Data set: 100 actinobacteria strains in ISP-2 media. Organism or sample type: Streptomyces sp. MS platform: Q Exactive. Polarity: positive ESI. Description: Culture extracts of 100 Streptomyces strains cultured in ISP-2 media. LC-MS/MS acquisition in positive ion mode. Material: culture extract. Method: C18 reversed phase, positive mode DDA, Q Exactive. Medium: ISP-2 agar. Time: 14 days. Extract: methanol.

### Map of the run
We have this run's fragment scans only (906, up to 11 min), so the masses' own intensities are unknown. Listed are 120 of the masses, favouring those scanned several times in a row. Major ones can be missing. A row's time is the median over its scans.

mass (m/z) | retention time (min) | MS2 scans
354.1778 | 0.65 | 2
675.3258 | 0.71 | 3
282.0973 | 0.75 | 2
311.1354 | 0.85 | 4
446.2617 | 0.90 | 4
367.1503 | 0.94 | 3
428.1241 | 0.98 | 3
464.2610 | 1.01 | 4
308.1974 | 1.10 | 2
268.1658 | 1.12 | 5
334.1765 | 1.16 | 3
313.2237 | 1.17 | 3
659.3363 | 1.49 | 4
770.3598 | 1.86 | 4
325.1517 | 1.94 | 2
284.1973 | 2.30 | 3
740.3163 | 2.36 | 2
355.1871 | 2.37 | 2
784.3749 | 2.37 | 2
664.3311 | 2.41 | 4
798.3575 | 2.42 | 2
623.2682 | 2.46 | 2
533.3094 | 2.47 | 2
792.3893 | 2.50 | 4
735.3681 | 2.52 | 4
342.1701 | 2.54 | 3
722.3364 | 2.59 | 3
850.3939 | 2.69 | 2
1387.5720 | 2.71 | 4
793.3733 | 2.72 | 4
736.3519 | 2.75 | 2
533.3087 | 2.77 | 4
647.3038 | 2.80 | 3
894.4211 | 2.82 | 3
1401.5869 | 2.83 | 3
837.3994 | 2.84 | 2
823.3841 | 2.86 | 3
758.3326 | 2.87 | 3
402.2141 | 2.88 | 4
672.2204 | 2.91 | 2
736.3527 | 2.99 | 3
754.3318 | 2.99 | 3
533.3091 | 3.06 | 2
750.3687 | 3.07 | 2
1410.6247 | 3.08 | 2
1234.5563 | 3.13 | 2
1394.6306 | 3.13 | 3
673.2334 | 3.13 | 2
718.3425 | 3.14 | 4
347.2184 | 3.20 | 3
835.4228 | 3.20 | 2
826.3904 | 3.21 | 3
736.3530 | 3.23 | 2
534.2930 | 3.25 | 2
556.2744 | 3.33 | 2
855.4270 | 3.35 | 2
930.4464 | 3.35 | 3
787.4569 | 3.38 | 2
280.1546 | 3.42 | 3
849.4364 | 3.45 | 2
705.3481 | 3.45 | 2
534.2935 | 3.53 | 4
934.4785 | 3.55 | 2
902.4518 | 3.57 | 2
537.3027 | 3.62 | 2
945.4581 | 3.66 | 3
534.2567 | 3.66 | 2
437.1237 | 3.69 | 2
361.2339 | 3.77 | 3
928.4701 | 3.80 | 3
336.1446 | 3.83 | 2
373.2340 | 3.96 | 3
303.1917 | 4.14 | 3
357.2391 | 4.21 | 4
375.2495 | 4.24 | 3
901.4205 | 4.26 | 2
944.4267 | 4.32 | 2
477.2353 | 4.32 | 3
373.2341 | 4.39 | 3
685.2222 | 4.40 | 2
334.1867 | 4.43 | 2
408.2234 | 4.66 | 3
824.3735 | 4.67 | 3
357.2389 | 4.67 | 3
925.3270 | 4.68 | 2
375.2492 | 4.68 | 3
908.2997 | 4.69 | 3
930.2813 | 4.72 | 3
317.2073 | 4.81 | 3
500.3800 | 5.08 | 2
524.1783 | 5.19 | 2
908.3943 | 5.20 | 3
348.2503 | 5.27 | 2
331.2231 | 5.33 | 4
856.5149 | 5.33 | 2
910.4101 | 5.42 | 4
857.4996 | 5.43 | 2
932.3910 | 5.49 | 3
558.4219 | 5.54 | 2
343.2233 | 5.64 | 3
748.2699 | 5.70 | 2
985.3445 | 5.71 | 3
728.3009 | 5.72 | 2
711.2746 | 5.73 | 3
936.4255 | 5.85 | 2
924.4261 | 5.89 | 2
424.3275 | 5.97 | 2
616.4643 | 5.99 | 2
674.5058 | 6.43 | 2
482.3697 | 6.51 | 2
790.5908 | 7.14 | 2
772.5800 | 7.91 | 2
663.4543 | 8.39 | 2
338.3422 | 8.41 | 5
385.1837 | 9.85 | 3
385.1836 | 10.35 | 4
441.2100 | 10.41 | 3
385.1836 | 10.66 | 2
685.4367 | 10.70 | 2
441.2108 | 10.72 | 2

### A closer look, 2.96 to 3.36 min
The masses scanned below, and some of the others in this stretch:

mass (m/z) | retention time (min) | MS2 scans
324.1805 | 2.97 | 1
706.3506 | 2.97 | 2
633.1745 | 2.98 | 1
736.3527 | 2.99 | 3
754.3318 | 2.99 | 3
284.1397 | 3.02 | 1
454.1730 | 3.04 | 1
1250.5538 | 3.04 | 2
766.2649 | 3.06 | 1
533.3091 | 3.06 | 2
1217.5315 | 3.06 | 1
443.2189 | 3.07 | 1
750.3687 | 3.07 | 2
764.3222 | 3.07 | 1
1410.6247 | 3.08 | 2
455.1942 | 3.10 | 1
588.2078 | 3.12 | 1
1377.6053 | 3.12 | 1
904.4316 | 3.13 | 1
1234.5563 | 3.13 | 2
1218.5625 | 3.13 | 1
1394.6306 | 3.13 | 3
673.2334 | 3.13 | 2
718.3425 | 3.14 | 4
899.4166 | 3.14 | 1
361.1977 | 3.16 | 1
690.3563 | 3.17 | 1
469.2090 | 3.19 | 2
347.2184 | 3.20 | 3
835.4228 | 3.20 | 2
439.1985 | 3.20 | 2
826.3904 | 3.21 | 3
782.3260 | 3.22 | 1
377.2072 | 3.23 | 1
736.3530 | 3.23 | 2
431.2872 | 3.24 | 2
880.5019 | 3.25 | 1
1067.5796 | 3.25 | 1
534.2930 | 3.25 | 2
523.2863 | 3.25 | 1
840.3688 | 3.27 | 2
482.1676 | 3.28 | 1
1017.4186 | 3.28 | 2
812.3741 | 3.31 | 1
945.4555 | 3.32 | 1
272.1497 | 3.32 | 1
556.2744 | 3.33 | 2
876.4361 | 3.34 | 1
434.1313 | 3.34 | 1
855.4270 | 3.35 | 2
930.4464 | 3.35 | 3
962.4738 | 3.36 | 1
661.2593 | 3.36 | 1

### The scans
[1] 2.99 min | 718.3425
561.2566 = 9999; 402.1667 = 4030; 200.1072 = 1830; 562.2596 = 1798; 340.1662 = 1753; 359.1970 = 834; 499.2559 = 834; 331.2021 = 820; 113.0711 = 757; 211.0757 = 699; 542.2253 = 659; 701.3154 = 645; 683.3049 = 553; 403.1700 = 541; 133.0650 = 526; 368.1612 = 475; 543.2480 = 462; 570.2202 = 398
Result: By mass alone: 113.0711 C5H9N2O+. Tentative formulas, best first: C29H56N3O15S+ 0.11. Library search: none.

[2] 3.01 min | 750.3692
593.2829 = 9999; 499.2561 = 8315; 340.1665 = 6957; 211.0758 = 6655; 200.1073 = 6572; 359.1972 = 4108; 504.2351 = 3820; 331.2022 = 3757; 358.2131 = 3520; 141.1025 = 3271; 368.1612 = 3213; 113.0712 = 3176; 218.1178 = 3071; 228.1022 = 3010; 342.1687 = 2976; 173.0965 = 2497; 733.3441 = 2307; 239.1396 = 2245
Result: Precursor loses NH3 to 733.3441. By mass alone: 141.1025 C7H13N2O+, 113.0712 C5H9N2O+. Tentative formulas, best first: C37H53N5NaO10+ 0.08. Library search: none.

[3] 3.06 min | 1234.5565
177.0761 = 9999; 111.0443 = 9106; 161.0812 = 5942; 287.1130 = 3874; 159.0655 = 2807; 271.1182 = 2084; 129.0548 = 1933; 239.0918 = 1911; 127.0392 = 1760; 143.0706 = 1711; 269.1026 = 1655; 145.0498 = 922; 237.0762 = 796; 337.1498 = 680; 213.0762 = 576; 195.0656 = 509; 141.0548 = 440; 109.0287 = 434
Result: By mass alone: 143.0706 C7H11O3+, 129.0548 C6H9O3+, 127.0392 C6H7O3+, 111.0443 C6H7O2+. No confident formula. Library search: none.

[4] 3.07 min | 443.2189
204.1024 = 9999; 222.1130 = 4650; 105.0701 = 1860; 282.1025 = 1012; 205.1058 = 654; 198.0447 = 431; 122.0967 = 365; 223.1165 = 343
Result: Composition C24H31N2O6+; not identified further. Confidence 1.00.
Peak assignments:
  m/z 282.1025 C21H14O+•
  m/z 222.1130 C12H16NO3+
  m/z 204.1024 C12H14NO2+
  m/z 105.0701 C8H9+

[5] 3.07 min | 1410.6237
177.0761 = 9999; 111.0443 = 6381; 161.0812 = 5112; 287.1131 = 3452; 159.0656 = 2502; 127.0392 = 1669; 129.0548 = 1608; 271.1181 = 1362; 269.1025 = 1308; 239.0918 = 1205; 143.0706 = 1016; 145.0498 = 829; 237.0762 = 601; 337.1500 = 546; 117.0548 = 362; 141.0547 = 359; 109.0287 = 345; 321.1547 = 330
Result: By mass alone: 143.0706 C7H11O3+, 129.0548 C6H9O3+, 127.0392 C6H7O3+, 111.0443 C6H7O2+. No confident formula. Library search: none.

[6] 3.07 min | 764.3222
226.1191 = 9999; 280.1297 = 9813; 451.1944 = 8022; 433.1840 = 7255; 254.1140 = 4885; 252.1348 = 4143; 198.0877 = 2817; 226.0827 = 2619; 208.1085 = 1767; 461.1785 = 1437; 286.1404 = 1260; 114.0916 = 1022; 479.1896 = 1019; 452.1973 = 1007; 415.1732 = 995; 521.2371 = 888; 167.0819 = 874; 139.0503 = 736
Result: By mass alone: 139.0503 C6H7N2O2+, 114.0916 C6H12NO+. No confident formula. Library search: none.

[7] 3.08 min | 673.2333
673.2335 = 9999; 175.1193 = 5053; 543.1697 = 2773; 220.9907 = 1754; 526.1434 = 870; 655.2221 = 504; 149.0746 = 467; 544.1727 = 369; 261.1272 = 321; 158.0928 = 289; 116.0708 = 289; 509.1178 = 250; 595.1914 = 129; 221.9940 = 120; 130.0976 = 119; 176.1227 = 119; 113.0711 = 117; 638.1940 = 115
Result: Tentative formulas, best first: C32H38FN4O9S+ 0.87; C35H37N4O8S+ 0.11. Top candidate: [M+H]+ of C32H37FN4O9S. Assuming C32H38FN4O9S+: fragments: 655.2221 C32H36FN4O8S+, 175.1193 C6H15N4O2+, 158.0928 C6H12N3O2+, 149.0746 C5H13N2OS+, 116.0708 C5H10NO2+. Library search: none.

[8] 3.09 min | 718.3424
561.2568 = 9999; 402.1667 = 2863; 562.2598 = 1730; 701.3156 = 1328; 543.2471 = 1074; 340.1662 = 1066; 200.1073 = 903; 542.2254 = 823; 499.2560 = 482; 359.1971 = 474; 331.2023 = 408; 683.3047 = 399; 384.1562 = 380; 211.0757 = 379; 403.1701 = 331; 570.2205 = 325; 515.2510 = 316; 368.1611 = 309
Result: Precursor loses NH3 to 701.3156. Tentative formulas, best first: C29H56N3O15S+ 0.15. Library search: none.

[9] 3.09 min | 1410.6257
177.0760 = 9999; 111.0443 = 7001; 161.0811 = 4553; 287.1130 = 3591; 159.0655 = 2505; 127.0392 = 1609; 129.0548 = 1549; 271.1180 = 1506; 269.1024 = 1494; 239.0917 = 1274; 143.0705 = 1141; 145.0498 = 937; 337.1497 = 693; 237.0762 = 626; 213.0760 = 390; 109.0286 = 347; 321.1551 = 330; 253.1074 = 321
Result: By mass alone: 143.0705 C7H11O3+, 129.0548 C6H9O3+, 127.0392 C6H7O3+, 111.0443 C6H7O2+. No confident formula. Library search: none.

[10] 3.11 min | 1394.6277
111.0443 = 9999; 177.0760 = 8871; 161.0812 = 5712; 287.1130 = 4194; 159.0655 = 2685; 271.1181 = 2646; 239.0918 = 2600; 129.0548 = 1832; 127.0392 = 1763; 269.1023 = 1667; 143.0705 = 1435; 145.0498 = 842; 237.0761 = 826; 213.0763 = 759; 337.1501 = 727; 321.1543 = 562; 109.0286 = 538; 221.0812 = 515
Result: By mass alone: 143.0705 C7H11O3+, 129.0548 C6H9O3+, 127.0392 C6H7O3+, 111.0443 C6H7O2+, 109.0286 C6H5O2+. No confident formula. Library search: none.

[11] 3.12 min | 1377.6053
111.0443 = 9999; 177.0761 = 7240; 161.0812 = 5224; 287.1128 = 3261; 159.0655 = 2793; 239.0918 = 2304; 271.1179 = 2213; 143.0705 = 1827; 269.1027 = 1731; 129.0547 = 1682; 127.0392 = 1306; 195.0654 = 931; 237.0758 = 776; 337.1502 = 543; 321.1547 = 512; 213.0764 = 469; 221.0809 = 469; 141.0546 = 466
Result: By mass alone: 143.0705 C7H11O3+, 129.0547 C6H9O3+, 127.0392 C6H7O3+, 111.0443 C6H7O2+. No confident formula. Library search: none.

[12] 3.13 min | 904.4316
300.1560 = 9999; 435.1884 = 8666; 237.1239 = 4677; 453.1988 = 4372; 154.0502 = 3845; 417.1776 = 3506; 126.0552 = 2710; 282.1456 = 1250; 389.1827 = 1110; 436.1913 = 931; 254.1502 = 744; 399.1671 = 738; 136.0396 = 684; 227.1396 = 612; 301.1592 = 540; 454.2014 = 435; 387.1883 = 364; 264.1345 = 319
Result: By mass alone: 154.0502 C7H8NO3+, 126.0552 C6H8NO2+. No confident formula. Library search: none.

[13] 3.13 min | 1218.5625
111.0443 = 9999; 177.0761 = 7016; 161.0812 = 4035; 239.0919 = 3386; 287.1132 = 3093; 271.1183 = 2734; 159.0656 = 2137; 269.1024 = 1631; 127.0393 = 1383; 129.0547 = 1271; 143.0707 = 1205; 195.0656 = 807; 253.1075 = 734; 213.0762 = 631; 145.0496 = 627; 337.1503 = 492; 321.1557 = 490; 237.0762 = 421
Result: By mass alone: 143.0707 C7H11O3+, 129.0547 C6H9O3+, 127.0393 C6H7O3+, 111.0443 C6H7O2+. No confident formula. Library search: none.

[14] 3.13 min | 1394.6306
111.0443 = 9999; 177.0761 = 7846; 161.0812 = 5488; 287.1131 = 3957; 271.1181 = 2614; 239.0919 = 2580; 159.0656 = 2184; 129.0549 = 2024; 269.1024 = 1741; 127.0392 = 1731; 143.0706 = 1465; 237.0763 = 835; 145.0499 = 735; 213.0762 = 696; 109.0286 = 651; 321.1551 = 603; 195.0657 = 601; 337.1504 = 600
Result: By mass alone: 143.0706 C7H11O3+, 129.0549 C6H9O3+, 127.0392 C6H7O3+, 111.0443 C6H7O2+, 109.0286 C6H5O2+. No confident formula. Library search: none.

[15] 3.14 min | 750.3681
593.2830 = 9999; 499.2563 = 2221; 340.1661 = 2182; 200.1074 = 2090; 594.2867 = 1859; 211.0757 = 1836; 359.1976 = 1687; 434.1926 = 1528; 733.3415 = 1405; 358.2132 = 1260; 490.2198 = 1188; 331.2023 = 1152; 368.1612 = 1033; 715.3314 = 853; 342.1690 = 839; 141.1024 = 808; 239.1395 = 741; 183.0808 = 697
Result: Best ion formula, uncertain: C34H52N7O12+. This ion alone may not settle the call. Confidence 0.53.
Peak assignments:
  m/z 733.3415 C34H49N6O12+
  m/z 715.3314 C34H47N6O11+
  m/z 490.2198 C24H32N3O8+
  m/z 434.1926 C21H28N3O7+
  m/z 358.2132 C20H28N3O3+
  m/z 340.1661 C19H22N3O3+
  m/z 331.2023 C19H27N2O3+
  m/z 239.1395 C12H19N2O3+
  m/z 211.0757 C14H11O2+
  m/z 200.1074 C13H14NO+
  m/z 183.0808 C13H11O+
  m/z 141.1024 C7H13N2O+

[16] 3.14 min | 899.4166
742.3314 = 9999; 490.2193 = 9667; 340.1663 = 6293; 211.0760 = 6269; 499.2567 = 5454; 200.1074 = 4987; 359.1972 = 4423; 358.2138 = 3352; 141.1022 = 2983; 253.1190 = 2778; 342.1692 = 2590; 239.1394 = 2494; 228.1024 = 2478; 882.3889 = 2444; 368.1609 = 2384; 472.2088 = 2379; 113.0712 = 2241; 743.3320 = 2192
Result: Precursor loses NH3 to 882.3889. By mass alone: 113.0712 C5H9N2O+. No confident formula. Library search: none.

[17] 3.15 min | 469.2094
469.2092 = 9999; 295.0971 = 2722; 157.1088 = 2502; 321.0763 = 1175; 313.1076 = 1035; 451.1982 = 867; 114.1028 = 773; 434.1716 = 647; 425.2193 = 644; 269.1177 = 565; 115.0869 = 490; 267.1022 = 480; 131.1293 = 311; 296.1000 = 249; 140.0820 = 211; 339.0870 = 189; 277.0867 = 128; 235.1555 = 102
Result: Likely formula C24H28N4O6 ([M+H]+, ion C24H29N4O6+). Confidence 0.86.
Peak assignments:
  m/z 469.2092 C24H29N4O6+ (precursor)
  m/z 451.1982 C24H27N4O5+
  m/z 434.1716 C24H24N3O5+
  m/z 425.2193 C23H29N4O4+
  m/z 339.0870 C19H15O6+
  m/z 321.0763 C19H13O5+
  m/z 313.1076 C18H17O5+
  m/z 295.0971 C18H15O4+
  m/z 277.0867 C18H13O3+
  m/z 269.1177 C17H17O3+
  m/z 267.1022 C17H15O3+
  m/z 157.1088 C6H13N4O+
  m/z 140.0820 C6H10N3O+
  m/z 131.1293 C5H15N4+
  m/z 115.0869 C5H11N2O+
  m/z 114.1028 C5H12N3+

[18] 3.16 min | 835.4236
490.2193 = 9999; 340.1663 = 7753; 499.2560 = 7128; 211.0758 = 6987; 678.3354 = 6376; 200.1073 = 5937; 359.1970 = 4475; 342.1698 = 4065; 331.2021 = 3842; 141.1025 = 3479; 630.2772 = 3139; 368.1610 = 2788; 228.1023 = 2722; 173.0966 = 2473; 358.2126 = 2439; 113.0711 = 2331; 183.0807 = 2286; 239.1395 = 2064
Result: By mass alone: 141.1025 C7H13N2O+, 113.0711 C5H9N2O+. No confident formula. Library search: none.

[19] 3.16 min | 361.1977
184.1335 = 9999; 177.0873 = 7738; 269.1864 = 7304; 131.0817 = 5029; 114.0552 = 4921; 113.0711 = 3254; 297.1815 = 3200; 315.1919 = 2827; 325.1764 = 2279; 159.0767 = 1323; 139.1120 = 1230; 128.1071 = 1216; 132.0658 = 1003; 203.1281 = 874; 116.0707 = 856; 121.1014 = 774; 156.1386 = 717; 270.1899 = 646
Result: Best ion formula, uncertain: C16H29N2O7+. Confidence 0.66.
Peak assignments:
  m/z 325.1764 C16H25N2O5+
  m/z 315.1919 C15H27N2O5+
  m/z 297.1815 C15H25N2O4+
  m/z 269.1864 C14H25N2O3+
  m/z 203.1281 C10H19O4+
  m/z 184.1335 C10H18NO2+
  m/z 177.0873 C6H13N2O4+
  m/z 159.0767 C6H11N2O3+
  m/z 156.1386 C9H18NO+
  m/z 139.1120 C9H15O+
  m/z 132.0658 C5H10NO3+
  m/z 131.0817 C5H11N2O2+
  m/z 128.1071 C7H14NO+
  m/z 121.1014 C9H13+
  m/z 116.0707 C5H10NO2+
  m/z 114.0552 C5H8NO2+
  m/z 113.0711 C5H9N2O+

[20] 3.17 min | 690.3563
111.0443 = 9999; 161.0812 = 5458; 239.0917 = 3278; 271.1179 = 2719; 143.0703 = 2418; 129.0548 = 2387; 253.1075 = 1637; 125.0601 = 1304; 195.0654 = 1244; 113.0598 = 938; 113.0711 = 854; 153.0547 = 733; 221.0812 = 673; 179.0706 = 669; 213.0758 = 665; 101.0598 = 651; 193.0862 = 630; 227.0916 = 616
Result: By mass alone: 153.0547 C8H9O3+, 143.0703 C7H11O3+, 129.0548 C6H9O3+, 125.0601 C7H9O2+, 113.0711 C5H9N2O+, 113.0598 C6H9O2+, 111.0443 C6H7O2+, 101.0598 C5H9O2+. No confident formula. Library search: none.

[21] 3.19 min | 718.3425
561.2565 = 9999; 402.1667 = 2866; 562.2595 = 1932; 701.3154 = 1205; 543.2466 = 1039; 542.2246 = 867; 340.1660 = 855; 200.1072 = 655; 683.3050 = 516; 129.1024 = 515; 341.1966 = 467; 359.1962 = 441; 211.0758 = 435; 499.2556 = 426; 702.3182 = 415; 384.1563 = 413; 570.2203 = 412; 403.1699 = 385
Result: Precursor loses NH3 to 701.3154. By mass alone: 129.1024 C6H13N2O+. Tentative formulas, best first: C39H52N5O4S2+ 0.28. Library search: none.

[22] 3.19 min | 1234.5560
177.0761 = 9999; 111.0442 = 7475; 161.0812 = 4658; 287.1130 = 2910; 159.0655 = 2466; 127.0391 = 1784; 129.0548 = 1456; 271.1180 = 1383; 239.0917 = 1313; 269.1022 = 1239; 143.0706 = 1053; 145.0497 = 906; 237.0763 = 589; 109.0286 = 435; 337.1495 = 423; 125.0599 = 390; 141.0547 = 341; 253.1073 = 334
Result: By mass alone: 143.0706 C7H11O3+, 129.0548 C6H9O3+, 127.0391 C6H7O3+, 111.0442 C6H7O2+. No confident formula. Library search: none.

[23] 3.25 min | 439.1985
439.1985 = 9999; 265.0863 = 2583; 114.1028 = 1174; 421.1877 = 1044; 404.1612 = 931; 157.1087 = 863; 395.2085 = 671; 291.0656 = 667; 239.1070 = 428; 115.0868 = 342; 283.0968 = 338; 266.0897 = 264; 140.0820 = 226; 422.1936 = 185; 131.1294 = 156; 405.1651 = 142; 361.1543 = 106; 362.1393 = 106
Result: Likely formula C23H26N4O5 ([M+H]+, ion C23H27N4O5+). Confidence 0.82.
Peak assignments:
  m/z 439.1985 C23H27N4O5+ (precursor)
  m/z 421.1877 C23H25N4O4+
  m/z 404.1612 C23H22N3O4+
  m/z 395.2085 C22H27N4O3+
  m/z 362.1393 C22H20NO4+
  m/z 361.1543 C22H21N2O3+
  m/z 291.0656 C18H11O4+
  m/z 283.0968 C17H15O4+
  m/z 265.0863 C17H13O3+
  m/z 239.1070 C16H15O2+
  m/z 157.1087 C6H13N4O+
  m/z 140.0820 C6H10N3O+
  m/z 131.1294 C5H15N4+
  m/z 115.0868 C5H11N2O+
  m/z 114.1028 C5H12N3+
Possible structures for C23H26N4O5 [M+H]+ (probability):
  NC(N)=NCCCCNC(=O)C=Cc1ccc2c(c1)C(C(=O)O)C(c1ccc(O)cc1)O2 9%
  NC(N)=NCCCCNC(=O)C1c2cc(C=CC(=O)O)ccc2OC1c1ccc(O)cc1 9%
  N=C(N)NCCCCNC(=O)C1C(=Cc2ccc(O)cc2)C(=O)OC1c1ccc(O)cc1 (in silico) 3%
  something else 79%

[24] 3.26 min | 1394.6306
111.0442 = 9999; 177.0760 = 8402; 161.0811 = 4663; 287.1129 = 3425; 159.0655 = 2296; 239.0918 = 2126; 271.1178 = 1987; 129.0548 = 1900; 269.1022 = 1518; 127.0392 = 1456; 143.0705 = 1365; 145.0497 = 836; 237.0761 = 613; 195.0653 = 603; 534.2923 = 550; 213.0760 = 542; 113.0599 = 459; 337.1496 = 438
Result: By mass alone: 143.0705 C7H11O3+, 129.0548 C6H9O3+, 127.0392 C6H7O3+, 111.0442 C6H7O2+. No confident formula. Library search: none.

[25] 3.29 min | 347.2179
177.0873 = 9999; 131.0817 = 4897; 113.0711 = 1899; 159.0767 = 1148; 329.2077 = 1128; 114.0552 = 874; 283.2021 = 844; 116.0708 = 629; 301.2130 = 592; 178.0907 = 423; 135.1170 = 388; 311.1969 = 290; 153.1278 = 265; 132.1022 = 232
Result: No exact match. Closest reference: 3-hydroxydecanoyl threonine, CCCCCCCC(O)CC(=O)NC(C(=O)O)C(C)O ([M+H]+ 290.1962), shifted by +57.0215 (+C2H3NO). Formula C16H30N2O6, [M+H]+. The scaffold is a hypothesis.
Peak assignments:
  m/z 329.2077 C16H29N2O5+
  m/z 311.1969 C16H27N2O4+
  m/z 301.2130 C15H29N2O4+
  m/z 283.2021 C15H27N2O3+
  m/z 177.0873 C6H13N2O4+
  m/z 159.0767 C6H11N2O3+
  m/z 153.1278 C10H17O+
  m/z 135.1170 C10H15+
  m/z 131.0817 C5H11N2O2+
  m/z 114.0552 C5H8NO2+
  m/z 113.0711 C5H9N2O+

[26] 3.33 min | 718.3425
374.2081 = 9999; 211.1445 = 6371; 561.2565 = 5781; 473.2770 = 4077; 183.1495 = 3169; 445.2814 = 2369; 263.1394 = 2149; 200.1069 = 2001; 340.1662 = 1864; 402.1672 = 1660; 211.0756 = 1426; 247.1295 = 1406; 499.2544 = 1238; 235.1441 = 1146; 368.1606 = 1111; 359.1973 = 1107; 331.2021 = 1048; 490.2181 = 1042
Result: No confident formula. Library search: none.

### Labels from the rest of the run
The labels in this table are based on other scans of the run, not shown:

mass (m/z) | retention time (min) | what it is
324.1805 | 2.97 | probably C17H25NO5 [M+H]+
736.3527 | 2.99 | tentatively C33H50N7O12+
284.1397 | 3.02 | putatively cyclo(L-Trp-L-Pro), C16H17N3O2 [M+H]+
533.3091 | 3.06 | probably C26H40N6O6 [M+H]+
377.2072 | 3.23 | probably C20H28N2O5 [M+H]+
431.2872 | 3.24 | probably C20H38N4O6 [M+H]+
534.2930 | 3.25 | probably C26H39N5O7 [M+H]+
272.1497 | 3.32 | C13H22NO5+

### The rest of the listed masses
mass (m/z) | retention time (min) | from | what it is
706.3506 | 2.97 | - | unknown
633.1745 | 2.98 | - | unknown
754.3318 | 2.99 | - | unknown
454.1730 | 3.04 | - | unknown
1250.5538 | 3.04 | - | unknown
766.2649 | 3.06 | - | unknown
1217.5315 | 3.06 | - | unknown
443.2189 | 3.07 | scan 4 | C24H31N2O6+
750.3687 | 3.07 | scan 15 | tentatively C34H52N7O12+
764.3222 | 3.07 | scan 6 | unknown
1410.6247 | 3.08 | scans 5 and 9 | unknown
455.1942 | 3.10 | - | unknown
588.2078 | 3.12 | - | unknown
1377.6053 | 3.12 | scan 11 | unknown
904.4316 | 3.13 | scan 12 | unknown
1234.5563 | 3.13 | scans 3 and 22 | unknown
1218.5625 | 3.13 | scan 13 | unknown
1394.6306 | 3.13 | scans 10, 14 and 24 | unknown
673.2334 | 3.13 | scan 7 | unknown
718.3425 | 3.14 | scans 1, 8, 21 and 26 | unknown
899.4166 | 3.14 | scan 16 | unknown
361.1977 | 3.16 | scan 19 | tentatively C16H29N2O7+
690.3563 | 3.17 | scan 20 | unknown
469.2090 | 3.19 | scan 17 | probably C24H28N4O6 [M+H]+
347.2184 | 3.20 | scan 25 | probably C16H30N2O6 [M+H]+
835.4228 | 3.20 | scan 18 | unknown
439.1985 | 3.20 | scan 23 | probably C23H26N4O5 [M+H]+
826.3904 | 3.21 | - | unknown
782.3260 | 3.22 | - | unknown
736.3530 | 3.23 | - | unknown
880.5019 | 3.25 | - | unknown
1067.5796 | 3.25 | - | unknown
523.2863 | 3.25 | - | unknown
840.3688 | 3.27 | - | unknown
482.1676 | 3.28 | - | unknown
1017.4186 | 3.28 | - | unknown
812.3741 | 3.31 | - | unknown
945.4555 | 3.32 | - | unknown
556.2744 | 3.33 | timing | probably [M+Na]+ of the molecule that gives 534.2930 (C26H39N5O7)
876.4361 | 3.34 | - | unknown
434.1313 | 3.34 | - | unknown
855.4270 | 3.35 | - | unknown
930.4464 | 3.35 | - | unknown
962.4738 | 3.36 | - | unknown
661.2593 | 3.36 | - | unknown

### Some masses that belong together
- At 3.25 min, 2 masses probably come from one molecule, C26H39N5O7: 534.2930 [M+H]+ and 556.2744 [M+Na]+.